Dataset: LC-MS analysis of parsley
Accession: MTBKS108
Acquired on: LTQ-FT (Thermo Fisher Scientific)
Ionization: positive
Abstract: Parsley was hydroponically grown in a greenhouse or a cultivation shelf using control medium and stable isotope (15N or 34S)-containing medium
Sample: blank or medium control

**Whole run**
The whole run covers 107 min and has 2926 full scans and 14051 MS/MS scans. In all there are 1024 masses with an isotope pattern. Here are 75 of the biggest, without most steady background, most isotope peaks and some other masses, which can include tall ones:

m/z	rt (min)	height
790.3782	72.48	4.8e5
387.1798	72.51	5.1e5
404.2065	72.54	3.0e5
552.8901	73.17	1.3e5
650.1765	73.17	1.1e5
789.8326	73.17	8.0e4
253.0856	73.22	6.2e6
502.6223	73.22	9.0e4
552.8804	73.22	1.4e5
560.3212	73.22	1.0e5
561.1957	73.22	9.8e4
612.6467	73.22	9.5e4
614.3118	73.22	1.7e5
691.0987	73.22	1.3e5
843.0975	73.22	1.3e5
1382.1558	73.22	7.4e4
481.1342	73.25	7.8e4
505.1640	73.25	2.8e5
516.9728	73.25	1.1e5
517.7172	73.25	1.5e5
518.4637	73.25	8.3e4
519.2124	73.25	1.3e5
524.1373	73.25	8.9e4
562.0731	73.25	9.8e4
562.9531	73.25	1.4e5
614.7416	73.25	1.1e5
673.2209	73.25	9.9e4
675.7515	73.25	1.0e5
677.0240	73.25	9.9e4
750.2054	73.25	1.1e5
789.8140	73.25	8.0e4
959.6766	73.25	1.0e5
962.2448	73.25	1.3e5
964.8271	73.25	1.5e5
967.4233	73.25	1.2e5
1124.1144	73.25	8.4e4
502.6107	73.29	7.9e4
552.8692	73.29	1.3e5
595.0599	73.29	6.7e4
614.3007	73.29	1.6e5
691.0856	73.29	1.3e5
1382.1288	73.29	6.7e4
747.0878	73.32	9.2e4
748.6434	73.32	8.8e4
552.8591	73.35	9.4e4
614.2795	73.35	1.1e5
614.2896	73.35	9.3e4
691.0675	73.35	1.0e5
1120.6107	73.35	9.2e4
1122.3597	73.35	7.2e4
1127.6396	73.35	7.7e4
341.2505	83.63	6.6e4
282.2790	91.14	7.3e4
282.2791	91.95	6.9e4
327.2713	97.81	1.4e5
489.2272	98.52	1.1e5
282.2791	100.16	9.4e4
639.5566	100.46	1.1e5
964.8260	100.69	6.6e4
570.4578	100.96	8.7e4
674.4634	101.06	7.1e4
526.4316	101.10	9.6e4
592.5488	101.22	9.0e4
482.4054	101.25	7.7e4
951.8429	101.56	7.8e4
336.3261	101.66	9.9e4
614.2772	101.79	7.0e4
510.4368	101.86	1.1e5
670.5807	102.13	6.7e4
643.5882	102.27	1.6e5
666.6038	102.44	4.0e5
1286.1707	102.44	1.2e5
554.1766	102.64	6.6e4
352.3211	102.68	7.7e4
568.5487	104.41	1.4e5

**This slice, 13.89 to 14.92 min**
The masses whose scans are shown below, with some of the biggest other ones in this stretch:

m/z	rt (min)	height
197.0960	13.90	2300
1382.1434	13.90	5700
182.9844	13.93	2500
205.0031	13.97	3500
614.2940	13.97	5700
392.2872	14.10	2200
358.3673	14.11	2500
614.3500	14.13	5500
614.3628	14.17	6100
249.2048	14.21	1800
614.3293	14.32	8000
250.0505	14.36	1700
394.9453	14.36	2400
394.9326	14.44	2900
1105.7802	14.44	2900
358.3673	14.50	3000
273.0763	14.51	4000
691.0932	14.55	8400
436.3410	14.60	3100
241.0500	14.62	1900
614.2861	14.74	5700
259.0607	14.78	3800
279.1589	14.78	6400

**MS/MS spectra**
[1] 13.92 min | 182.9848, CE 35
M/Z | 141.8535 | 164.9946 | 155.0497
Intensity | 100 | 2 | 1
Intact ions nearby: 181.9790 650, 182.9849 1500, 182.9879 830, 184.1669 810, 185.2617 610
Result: Likely inorganic or metal-containing ion. (p = 0.80)

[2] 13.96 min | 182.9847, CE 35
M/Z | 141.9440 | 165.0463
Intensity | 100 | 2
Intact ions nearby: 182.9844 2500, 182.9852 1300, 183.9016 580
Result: Likely inorganic or metal-containing ion. This scan alone may not settle the call. (p = 0.78)

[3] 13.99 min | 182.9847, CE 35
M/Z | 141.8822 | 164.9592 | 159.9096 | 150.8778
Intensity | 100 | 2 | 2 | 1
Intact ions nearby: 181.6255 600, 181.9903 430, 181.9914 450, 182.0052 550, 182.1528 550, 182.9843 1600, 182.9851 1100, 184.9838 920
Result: Likely inorganic or metal-containing ion. (p = 0.65)

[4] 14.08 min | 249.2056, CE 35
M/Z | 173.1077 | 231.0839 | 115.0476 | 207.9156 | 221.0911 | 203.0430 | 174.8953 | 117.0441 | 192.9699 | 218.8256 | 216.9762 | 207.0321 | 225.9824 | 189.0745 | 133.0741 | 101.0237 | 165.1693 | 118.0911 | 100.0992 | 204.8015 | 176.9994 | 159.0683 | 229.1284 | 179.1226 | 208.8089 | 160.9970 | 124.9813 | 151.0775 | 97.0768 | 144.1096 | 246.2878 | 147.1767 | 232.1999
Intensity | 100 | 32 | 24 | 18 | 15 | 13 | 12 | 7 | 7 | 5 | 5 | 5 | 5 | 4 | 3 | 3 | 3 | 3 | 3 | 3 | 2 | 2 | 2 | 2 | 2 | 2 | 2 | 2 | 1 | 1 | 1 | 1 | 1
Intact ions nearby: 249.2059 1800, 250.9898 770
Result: No confident formula. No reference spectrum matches.

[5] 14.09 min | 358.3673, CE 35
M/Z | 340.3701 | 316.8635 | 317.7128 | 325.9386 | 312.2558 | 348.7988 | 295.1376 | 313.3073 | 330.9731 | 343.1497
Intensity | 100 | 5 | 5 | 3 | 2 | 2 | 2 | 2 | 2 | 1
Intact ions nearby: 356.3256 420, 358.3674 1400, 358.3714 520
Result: Ion formula probably C22H48NO2+. Much of the strong signal is not assigned to this ion.

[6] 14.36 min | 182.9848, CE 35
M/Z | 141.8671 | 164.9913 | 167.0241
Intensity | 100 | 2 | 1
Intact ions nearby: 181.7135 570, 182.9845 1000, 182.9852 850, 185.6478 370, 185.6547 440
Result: Likely inorganic or metal-containing ion. This scan alone may not settle the call. (p = 0.78)

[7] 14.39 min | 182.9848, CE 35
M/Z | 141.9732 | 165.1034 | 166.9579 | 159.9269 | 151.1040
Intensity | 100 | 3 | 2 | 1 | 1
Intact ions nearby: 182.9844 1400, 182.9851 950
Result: Likely inorganic or metal-containing ion. (p = 0.80)

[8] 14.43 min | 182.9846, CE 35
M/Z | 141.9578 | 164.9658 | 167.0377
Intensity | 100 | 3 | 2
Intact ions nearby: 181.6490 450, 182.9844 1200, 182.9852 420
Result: Likely inorganic or metal-containing ion. This scan alone may not settle the call. (p = 0.78)

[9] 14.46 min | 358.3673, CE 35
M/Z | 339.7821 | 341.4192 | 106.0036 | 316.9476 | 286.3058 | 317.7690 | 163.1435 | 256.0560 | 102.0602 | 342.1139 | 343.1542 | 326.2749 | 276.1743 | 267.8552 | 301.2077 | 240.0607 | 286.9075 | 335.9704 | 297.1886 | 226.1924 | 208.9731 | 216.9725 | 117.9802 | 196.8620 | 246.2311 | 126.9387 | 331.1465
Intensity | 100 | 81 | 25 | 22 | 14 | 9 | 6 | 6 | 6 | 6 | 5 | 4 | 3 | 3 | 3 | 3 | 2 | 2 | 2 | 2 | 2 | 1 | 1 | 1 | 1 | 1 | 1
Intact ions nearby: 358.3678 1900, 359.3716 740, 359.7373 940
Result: Ion formula probably C22H48NO2+. Much of the strong signal is not assigned to this ion.

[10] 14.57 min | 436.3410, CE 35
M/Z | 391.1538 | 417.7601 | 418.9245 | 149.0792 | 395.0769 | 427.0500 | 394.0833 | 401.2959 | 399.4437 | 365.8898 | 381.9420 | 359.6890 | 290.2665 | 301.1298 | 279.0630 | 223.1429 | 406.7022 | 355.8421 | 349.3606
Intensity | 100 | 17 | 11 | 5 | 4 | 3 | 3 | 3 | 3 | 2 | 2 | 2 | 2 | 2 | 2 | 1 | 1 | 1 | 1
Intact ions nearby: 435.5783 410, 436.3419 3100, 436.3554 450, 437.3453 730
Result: Ion formula probably C26H46NO4+. This scan alone may not settle the call. Much of the strong signal is not assigned to this ion.

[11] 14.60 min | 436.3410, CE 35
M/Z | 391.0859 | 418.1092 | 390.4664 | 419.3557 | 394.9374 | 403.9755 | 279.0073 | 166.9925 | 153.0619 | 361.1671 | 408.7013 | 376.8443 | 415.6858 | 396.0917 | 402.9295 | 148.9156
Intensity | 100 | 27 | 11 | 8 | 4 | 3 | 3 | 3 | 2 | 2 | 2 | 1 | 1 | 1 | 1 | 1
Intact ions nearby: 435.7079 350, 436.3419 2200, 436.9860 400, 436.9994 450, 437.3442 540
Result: Ion formula probably C26H46NO4+. This scan alone may not settle the call. Much of the strong signal is not assigned to this ion.

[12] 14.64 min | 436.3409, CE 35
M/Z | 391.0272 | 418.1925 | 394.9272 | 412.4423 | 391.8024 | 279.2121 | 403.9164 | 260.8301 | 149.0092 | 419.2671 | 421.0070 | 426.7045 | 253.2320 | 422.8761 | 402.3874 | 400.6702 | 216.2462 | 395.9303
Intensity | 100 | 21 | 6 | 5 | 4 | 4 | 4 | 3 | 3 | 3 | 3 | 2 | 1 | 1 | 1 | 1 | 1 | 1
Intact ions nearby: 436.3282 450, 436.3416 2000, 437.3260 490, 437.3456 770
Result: Ion formula probably C26H46NO4+. This scan alone may not settle the call. Much of the strong signal is not assigned to this ion.

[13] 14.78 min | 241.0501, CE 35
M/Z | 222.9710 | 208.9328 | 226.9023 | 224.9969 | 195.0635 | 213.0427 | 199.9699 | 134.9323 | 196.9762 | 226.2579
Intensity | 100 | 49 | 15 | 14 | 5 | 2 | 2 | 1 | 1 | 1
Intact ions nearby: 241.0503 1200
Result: Likely inorganic or metal-containing ion. (p = 0.65)

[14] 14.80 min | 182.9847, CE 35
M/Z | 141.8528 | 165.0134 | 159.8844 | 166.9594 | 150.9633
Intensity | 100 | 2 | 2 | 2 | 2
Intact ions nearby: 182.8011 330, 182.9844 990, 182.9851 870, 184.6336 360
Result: Likely inorganic or metal-containing ion. (p = 0.65) The spectrum may be mixed.

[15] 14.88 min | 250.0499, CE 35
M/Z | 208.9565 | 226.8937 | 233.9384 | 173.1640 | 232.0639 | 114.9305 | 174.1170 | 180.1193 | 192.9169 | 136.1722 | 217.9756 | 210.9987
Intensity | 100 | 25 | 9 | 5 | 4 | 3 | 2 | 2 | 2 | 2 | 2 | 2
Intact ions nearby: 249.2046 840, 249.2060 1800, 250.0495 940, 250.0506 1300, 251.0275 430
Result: Likely inorganic or metal-containing ion. (p = 0.65)

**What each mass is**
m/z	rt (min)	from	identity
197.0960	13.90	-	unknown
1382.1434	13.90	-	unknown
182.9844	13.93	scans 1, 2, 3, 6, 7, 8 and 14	probably an inorganic or metal-containing ion
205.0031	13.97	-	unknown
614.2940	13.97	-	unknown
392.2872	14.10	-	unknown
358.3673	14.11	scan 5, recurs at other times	tentatively C22H48NO2+ (the spectrum may be mixed) (perhaps background, or a peak's tail)
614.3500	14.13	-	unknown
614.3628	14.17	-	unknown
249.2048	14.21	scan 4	unknown
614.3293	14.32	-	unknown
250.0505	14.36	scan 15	probably an inorganic or metal-containing ion
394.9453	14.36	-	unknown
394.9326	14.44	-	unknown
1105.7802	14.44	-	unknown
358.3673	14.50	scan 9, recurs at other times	tentatively C22H48NO2+ (the spectrum may be mixed) (perhaps background, or a peak's tail)
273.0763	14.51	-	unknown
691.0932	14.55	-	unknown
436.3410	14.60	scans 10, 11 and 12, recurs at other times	tentatively C26H46NO4+ (the spectrum may be mixed) (perhaps background, or a peak's tail)
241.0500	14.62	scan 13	probably an inorganic or metal-containing ion
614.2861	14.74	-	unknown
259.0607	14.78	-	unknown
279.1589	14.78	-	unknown